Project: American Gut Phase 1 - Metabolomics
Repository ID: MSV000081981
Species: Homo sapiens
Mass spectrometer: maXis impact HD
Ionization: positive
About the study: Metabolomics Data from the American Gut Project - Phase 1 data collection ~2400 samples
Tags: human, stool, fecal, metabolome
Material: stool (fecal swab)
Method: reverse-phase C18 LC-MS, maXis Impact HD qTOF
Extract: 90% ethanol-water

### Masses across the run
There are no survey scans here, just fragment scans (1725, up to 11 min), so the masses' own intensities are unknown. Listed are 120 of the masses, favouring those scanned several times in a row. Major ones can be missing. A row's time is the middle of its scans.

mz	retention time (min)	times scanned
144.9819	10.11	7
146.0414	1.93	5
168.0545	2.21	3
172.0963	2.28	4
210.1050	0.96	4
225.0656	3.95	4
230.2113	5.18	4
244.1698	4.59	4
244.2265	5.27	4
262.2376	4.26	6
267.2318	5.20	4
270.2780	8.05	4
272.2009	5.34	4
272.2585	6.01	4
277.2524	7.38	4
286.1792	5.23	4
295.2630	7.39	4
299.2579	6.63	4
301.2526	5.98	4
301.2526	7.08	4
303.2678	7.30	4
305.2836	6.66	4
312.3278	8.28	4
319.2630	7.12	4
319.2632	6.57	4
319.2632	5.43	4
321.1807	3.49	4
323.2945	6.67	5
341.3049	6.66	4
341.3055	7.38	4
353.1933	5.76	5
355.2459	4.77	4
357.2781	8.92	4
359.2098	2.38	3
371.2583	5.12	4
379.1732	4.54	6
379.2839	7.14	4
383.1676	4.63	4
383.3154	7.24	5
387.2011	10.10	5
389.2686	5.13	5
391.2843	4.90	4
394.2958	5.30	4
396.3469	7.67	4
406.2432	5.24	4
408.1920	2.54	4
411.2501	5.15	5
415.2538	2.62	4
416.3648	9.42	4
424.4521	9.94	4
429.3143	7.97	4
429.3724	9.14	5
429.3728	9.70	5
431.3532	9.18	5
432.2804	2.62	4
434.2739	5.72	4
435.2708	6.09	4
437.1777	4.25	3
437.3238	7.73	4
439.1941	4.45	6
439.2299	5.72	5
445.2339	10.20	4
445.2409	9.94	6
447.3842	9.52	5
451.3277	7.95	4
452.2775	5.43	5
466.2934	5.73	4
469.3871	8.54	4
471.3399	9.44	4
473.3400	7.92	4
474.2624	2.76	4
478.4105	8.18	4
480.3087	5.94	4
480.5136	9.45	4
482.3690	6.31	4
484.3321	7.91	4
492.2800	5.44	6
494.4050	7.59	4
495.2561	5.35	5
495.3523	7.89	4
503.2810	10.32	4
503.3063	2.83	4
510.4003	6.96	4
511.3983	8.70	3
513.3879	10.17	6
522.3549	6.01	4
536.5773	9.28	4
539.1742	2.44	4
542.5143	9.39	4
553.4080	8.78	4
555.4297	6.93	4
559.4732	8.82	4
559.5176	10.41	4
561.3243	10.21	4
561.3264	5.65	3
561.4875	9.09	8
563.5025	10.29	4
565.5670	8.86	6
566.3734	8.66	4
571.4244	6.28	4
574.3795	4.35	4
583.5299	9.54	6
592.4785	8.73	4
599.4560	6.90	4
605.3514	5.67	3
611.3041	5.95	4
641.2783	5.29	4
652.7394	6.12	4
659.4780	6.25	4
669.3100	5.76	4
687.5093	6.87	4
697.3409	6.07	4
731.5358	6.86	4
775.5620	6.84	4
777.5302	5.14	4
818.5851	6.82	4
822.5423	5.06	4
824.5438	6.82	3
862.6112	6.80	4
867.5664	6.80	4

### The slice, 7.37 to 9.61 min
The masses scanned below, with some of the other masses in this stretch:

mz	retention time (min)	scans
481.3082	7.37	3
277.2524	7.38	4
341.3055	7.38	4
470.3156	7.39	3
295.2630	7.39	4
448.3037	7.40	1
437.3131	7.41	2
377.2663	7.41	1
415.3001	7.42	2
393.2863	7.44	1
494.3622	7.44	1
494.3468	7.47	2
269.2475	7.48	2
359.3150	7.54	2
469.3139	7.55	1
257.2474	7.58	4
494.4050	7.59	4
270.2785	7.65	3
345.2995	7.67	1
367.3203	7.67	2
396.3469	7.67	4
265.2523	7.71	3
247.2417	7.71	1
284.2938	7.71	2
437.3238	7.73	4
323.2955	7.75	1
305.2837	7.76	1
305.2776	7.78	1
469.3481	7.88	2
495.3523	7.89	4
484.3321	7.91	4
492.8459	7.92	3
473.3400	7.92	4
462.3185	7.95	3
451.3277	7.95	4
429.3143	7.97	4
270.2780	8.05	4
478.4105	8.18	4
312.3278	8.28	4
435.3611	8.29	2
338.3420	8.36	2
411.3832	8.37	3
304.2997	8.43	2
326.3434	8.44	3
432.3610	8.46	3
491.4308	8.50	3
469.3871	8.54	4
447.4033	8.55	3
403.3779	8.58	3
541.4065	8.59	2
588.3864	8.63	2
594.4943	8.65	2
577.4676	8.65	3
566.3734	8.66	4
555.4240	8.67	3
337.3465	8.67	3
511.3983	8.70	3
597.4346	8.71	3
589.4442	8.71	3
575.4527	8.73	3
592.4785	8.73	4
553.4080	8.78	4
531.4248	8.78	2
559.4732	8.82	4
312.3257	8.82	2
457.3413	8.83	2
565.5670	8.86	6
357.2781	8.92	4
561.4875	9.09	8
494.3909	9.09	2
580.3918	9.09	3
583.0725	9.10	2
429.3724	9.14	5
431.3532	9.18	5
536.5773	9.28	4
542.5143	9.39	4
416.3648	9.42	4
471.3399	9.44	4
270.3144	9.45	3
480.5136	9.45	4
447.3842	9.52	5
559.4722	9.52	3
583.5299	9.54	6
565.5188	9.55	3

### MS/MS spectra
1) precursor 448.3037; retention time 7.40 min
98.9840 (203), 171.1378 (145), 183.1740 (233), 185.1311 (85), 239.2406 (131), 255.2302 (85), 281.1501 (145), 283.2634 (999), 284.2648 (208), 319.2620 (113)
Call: Composition C26H42NO5+; not identified further. A better scan would help confirm this. (p = 0.91).
Fragment ions: 171.1378 C10H19O2+; 183.1740 C12H23O+; 185.1311 C14H17+; 255.2302 C16H31O2+; 283.2634 C18H35O2+; 319.2620 C21H35O2+

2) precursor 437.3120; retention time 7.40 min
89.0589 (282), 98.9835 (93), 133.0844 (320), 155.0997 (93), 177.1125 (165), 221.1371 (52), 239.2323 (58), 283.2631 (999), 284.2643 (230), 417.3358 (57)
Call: Ion formula probably C22H45O8+. A better scan would help confirm this. (p = 0.76).
Fragment ions: 89.0589 C4H9O2+; 177.1125 C8H17O4+; 221.1371 C10H21O5+; 283.2631 C18H35O2+

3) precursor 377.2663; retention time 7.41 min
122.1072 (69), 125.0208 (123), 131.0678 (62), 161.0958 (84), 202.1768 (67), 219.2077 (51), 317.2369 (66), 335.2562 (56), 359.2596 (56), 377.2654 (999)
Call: Ion formula probably C21H38NaO4+.

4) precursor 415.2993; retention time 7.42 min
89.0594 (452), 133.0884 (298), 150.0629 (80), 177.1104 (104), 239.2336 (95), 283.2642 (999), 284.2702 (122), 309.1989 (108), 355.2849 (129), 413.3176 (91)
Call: By mass alone: 89.0594 C4H9O2+.

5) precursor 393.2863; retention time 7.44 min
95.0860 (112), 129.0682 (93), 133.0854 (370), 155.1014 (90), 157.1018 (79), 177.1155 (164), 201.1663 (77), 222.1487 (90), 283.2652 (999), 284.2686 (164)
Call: Ion formula probably C20H41O7+. A better scan would help confirm this.

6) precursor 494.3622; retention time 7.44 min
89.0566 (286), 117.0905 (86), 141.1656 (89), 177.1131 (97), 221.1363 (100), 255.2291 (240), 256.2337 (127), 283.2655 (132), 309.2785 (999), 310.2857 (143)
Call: Not annotated.

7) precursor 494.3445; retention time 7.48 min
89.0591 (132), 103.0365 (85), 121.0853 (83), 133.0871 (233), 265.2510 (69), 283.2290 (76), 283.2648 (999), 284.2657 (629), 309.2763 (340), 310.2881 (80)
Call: Ion formula probably C28H48NO6+. A better scan would help confirm this.

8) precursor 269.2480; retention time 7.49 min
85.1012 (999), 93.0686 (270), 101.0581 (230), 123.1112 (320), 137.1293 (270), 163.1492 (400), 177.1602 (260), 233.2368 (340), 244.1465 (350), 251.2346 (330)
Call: Likely formula C17H32O2 ([M+H]+, ion C17H33O2+). Much of the strong signal is not assigned to this ion.

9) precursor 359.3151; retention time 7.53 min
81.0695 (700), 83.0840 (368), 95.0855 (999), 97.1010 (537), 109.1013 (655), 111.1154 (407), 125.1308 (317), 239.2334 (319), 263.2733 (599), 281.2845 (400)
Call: Composition C21H43O4+; not identified further. (p = 1.00).
Fragment ions: 81.0695 C6H9+; 95.0855 C7H11+; 97.1010 C7H13+; 109.1013 C8H13+; 263.2733 C19H35+; 281.2845 C19H37O+

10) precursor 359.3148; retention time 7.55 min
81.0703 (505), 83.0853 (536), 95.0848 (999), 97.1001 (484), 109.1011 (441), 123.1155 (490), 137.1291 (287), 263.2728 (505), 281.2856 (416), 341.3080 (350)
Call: Composition C21H43O4+; not identified further. A better scan would help confirm this. (p = 0.98).
Fragment ions: 81.0703 C6H9+; 83.0853 C6H11+; 95.0848 C7H11+; 97.1001 C7H13+; 109.1011 C8H13+; 263.2728 C19H35+

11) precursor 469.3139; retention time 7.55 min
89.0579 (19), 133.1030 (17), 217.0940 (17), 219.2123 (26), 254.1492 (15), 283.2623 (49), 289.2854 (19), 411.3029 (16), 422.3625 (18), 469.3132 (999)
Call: Ion formula probably C24H46NaO7+. This ion alone may not settle the call.

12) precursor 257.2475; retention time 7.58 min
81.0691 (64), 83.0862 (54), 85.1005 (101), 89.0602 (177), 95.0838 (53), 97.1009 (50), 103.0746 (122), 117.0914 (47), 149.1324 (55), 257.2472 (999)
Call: Composition C16H33O2+; not identified further. (p = 1.00). Likely class: Fatty Acyls.
Fragment ions: 81.0691 C6H9+; 83.0862 C6H11+; 85.1005 C6H13+; 97.1009 C7H13+; 103.0746 C5H11O2+; 117.0914 C6H13O2+; 257.2472 C16H33O2+ (precursor)
Candidates for C16H32O2 [M+H]+, with the chance of each: 0.20 Methyl pentadecanoate, CCCCCCCCCCCCCCC(=O)OC; 0.03 Palmitic acid, CCCCCCCCCCCCCCCC(=O)O; 0.77 none of these

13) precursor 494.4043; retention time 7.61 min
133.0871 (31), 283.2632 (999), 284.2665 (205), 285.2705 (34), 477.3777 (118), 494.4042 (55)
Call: Composition C26H56NO7+; not identified further. Much of the strong signal is not assigned to this ion.

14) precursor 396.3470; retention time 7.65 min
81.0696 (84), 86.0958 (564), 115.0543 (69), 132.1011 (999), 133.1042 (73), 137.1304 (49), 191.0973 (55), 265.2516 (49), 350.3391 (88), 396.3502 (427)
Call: [M+H]+ of C24H45NO3. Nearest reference: FA 18:1 amide of leucine; the fit is partial. Belongs to N-acyl amide.
Fragment ions: 81.0696 C6H9+; 86.0958 C5H12N+; 132.1011 C6H14NO2+; 265.2516 C18H33O+; 350.3391 C23H44NO+; 396.3502 C24H46NO3+ (precursor)

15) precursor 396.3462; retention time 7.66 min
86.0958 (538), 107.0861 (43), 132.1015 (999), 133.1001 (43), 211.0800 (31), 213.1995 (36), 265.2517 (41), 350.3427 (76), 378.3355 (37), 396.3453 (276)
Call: C24H45NO3, [M+H]+: FA 18:1 amide of leucine or an isomer (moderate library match).
Fragment ions: 86.0958 C5H12N+; 107.0861 C8H11+; 132.1015 C6H14NO2+; 133.1001 C10H13+; 265.2517 C18H33O+; 350.3427 C23H44NO+; 396.3453 C24H46NO3+ (precursor)

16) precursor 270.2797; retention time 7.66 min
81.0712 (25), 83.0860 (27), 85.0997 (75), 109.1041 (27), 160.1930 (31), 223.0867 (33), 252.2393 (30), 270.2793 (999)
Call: Ion formula probably C17H36NO+.

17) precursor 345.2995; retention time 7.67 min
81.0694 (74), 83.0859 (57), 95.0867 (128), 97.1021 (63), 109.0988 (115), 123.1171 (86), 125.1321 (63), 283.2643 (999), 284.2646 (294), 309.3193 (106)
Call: Tentatively 2-(2-hydroxyethoxy)ethyl hexadecanoate, CCCCCCCCCCCCCCCC(=O)OCCOCCO or a related isomer (C20H40O4, [M+H]+). (p = 0.66). Likely class: Fatty Acyls. A better scan would help confirm this.
Fragment ions: 81.0694 C6H9+; 83.0859 C6H11+; 123.1171 C9H15+; 125.1321 C9H17+; 283.2643 C18H35O2+

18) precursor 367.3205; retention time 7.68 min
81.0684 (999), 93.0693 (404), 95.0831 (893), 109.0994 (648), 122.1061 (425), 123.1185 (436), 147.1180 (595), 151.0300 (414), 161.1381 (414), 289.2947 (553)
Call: Composition C23H43O3+; not identified further.

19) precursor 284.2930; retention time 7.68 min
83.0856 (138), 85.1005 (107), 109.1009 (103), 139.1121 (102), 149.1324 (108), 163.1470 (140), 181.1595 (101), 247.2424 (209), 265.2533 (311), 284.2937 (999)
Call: Composition C18H38NO+; not identified further.

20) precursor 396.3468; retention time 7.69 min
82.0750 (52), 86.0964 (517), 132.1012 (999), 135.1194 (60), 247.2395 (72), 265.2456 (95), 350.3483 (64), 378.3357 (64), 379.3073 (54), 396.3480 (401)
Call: Tentatively the lipid FA 18:1 amide of leucine (C24H45NO3, [M+H]+). A better scan would help confirm this. (p = 0.54).
Fragment ions: 86.0964 C5H12N+; 132.1012 C6H14NO2+; 378.3357 C24H44NO2+; 396.3480 C24H46NO3+ (precursor)

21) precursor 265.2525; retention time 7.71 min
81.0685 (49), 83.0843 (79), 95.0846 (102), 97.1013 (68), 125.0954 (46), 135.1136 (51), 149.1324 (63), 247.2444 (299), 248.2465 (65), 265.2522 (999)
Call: Composition C18H33O+; not identified further. A better scan would help confirm this.

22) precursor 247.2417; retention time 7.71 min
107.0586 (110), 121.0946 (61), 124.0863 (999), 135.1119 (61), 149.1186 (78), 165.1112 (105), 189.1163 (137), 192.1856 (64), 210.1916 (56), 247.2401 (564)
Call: Ion formula probably C18H31+. A better scan would help confirm this. Much of the strong signal is not assigned to this ion.

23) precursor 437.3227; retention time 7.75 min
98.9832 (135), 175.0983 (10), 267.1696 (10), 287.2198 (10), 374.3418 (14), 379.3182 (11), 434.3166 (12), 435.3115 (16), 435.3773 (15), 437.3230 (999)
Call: Ion formula probably C24H46NaO5+. This ion alone may not settle the call. (p = 0.63).
Fragment ions: 287.2198 C16H31O4+; 437.3230 C24H46NaO5+ (precursor)

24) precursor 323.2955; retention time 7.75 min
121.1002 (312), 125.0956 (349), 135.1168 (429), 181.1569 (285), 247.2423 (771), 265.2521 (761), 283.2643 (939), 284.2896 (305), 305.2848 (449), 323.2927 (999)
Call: Ion formula probably C21H39O2+. (p = 0.88).
Fragment ions: 121.1002 C9H13+; 125.0956 C8H13O+; 135.1168 C10H15+; 247.2423 C18H31+; 265.2521 C18H33O+; 283.2643 C18H35O2+; 305.2848 C21H37O+; 323.2927 C21H39O2+ (precursor)

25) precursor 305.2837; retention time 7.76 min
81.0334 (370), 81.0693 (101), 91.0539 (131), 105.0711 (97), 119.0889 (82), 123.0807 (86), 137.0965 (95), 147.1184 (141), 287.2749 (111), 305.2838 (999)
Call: Ion formula probably C21H37O+. A better scan would help confirm this. (p = 0.87).
Fragment ions: 81.0334 C5H5O+; 81.0693 C6H9+; 91.0539 C7H7+; 123.0807 C8H11O+; 137.0965 C9H13O+; 305.2838 C21H37O+ (precursor)

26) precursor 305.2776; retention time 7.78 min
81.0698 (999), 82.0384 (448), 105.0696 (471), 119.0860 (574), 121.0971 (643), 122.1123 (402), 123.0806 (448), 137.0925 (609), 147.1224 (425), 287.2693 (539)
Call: By mass alone: 105.0696 C8H9+, 81.0698 C6H9+.

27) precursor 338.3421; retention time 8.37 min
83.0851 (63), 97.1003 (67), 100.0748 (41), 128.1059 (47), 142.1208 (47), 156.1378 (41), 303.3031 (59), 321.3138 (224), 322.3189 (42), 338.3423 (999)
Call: Likely formula C22H43NO ([M+H]+, ion C22H44NO+). (p = 0.96). Likely class: Fatty Acyls.
Fragment ions: 83.0851 C6H11+; 97.1003 C7H13+; 100.0748 C5H10NO+; 128.1059 C7H14NO+; 156.1378 C9H18NO+; 303.3031 C22H39+; 321.3138 C22H41O+; 338.3423 C22H44NO+ (precursor)

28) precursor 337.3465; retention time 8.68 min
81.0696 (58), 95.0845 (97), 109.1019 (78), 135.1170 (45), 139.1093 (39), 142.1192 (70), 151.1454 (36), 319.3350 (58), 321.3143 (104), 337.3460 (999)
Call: Composition C23H45O+; not identified further. (p = 0.92).
Fragment ions: 81.0696 C6H9+; 95.0845 C7H11+; 109.1019 C8H13+; 135.1170 C10H15+; 319.3350 C23H43+; 321.3143 C22H41O+; 337.3460 C23H45O+ (precursor)

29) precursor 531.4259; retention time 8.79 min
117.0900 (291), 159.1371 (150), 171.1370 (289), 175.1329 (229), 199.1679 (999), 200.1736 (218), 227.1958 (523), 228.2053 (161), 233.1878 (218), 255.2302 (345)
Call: Composition C30H59O7+; not identified further. (p = 0.93).
Fragment ions: 117.0900 C6H13O2+; 159.1371 C9H19O2+; 171.1370 C10H19O2+; 175.1329 C9H19O3+; 199.1679 C12H23O2+; 255.2302 C16H31O2+

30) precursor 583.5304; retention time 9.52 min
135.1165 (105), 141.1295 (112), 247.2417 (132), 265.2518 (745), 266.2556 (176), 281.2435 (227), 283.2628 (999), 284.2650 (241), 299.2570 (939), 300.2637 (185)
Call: Likely formula C36H70O5 ([M+H]+, ion C36H71O5+). (p = 0.90).
Fragment ions: 135.1165 C10H15+; 247.2417 C18H31+; 265.2518 C18H33O+; 283.2628 C18H35O2+; 299.2570 C18H35O3+
Candidates for C36H70O5 [M+H]+, with the chance of each: 0.13 12-(12-hydroxyoctadecanoyloxy)octadecanoic acid, CCCCCCC(O)CCCCCCCCCCC(=O)OC(CCCCCC)CCCCCCCCCCC(=O)O; 0.06 12-(7-hydroxyoctadecanoyloxy)octadecanoic acid, CCCCCCCCCCCC(O)CCCCCC(=O)OC(CCCCCC)CCCCCCCCCCC(=O)O; 0.81 none of these

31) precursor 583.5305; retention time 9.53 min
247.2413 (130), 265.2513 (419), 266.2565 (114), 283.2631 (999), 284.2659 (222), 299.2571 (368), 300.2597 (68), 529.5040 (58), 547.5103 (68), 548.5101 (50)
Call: Likely formula C36H70O5 ([M+H]+, ion C36H71O5+). (p = 0.96). Likely class: Fatty Acyls.
Fragment ions: 247.2413 C18H31+; 265.2513 C18H33O+; 283.2631 C18H35O2+; 299.2571 C18H35O3+; 547.5103 C36H67O3+
Candidates for C36H70O5 [M+H]+, with the chance of each: 0.13 12-(12-hydroxyoctadecanoyloxy)octadecanoic acid, CCCCCCC(O)CCCCCCCCCCC(=O)OC(CCCCCC)CCCCCCCCCCC(=O)O; 0.06 12-(7-hydroxyoctadecanoyloxy)octadecanoic acid, CCCCCCCCCCCC(O)CCCCCC(=O)OC(CCCCCC)CCCCCCCCCCC(=O)O; 0.81 none of these

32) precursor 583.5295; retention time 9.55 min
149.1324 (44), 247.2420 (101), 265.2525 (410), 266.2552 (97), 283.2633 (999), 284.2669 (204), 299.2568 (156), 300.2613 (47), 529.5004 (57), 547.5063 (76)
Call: Composition C36H71O5+; not identified further. (p = 0.99). Likely class: Fatty Acyls.
Fragment ions: 149.1324 C11H17+; 247.2420 C18H31+; 265.2525 C18H33O+; 283.2633 C18H35O2+; 299.2568 C18H35O3+; 547.5063 C36H67O3+

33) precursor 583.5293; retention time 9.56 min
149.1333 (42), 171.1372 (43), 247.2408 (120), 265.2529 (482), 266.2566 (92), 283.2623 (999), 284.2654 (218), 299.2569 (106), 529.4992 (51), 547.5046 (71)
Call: Composition C36H71O5+; not identified further. (p = 0.99). Likely class: Fatty Acyls.
Fragment ions: 171.1372 C10H19O2+; 247.2408 C18H31+; 265.2529 C18H33O+; 283.2623 C18H35O2+; 299.2569 C18H35O3+; 529.4992 C36H65O2+; 547.5046 C36H67O3+

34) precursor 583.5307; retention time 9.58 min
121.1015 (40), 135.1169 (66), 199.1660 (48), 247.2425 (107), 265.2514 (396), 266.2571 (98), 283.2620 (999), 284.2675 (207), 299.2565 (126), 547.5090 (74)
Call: Composition C36H71O5+; not identified further. (p = 0.99). Likely class: Fatty Acyls.
Fragment ions: 135.1169 C10H15+; 247.2425 C18H31+; 265.2514 C18H33O+; 283.2620 C18H35O2+; 299.2565 C18H35O3+; 547.5090 C36H67O3+

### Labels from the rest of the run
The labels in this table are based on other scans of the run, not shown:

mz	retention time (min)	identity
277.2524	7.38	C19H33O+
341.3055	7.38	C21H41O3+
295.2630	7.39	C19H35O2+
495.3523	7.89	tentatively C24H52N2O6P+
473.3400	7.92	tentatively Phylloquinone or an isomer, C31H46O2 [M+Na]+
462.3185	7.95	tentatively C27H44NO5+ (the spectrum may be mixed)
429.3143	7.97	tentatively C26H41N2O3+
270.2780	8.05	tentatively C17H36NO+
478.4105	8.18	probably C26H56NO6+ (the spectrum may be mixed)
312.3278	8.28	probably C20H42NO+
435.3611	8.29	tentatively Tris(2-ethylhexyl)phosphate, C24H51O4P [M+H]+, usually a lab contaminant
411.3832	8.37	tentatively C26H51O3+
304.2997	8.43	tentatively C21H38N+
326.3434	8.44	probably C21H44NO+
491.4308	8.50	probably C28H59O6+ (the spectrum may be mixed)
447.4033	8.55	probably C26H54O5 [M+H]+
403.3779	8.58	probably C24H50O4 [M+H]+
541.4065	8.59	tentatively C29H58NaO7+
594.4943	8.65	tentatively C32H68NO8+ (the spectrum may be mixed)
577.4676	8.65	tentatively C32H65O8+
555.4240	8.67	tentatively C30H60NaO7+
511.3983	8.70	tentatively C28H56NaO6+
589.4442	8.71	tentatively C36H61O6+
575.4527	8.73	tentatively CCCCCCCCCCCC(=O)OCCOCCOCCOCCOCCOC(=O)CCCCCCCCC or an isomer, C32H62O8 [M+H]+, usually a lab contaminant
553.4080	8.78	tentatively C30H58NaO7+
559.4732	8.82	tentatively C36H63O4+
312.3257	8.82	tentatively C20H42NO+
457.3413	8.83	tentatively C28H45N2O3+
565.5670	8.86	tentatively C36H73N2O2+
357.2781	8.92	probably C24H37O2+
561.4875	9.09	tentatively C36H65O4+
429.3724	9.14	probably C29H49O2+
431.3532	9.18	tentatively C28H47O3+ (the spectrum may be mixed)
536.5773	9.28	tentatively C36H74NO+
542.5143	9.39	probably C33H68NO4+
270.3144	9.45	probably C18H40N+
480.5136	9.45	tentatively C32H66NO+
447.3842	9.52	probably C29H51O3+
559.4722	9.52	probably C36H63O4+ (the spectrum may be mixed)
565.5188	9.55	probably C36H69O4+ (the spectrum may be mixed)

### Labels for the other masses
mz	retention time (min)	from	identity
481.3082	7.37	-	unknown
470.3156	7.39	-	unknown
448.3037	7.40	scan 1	probably C26H42NO5+
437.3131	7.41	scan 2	tentatively C22H45O8+
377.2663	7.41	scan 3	tentatively C21H38NaO4+
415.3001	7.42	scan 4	unknown
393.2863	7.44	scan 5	tentatively C20H41O7+
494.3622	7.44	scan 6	unknown
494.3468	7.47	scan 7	tentatively C28H48NO6+
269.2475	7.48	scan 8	probably C17H32O2 [M+H]+ (the spectrum may be mixed)
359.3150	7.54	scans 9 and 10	C21H43O4+
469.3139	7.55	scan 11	tentatively C24H46NaO7+
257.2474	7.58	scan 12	C16H33O2+
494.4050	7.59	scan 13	probably C26H56NO7+ (the spectrum may be mixed)
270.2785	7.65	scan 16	tentatively C17H36NO+
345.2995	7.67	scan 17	tentatively 2-(2-hydroxyethoxy)ethyl hexadecanoate or an isomer, C20H40O4 [M+H]+, usually a lab contaminant
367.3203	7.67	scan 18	probably C23H43O3+
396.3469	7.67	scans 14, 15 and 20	tentatively FA 18:1 amide of leucine or an isomer, C24H45NO3 [M+H]+
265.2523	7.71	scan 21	probably C18H33O+
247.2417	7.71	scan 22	tentatively C18H31+ (the spectrum may be mixed)
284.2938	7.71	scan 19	probably C18H38NO+
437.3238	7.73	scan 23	tentatively C24H46NaO5+
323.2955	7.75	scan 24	tentatively C21H39O2+
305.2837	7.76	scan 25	tentatively C21H37O+
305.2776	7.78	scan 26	unknown
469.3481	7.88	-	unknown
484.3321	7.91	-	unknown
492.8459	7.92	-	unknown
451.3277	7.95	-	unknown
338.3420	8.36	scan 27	probably C22H43NO [M+H]+
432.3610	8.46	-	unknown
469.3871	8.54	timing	probably [M+Na]+ of the molecule that gives 447.4033 (C26H54O5)
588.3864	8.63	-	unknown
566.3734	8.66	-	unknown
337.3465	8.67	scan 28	C23H45O+
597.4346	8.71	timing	probably [M+Na]+ of the molecule that gives 575.4527 (C32H62O8), usually a lab contaminant
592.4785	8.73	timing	probably [M+NH4]+ of the molecule that gives 575.4527 (C32H62O8), usually a lab contaminant
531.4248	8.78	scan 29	C30H59O7+
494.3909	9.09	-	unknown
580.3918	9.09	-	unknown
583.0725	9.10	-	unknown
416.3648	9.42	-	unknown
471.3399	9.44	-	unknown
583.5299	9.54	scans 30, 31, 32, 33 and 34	probably C36H70O5 [M+H]+

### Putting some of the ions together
- At 8.55 min, 2 masses probably come from one molecule, C26H54O5: 447.4033 [M+H]+ and 469.3871 [M+Na]+.
- At 8.73 min, 3 masses probably come from one molecule, tentatively CCCCCCCCCCCC(=O)OCCOCCOCCOCCOCCOC(=O)CCCCCCCCC or an isomer (C32H62O8), usually a lab contaminant: 575.4527 [M+H]+, 597.4346 [M+Na]+ and 592.4785 [M+NH4]+.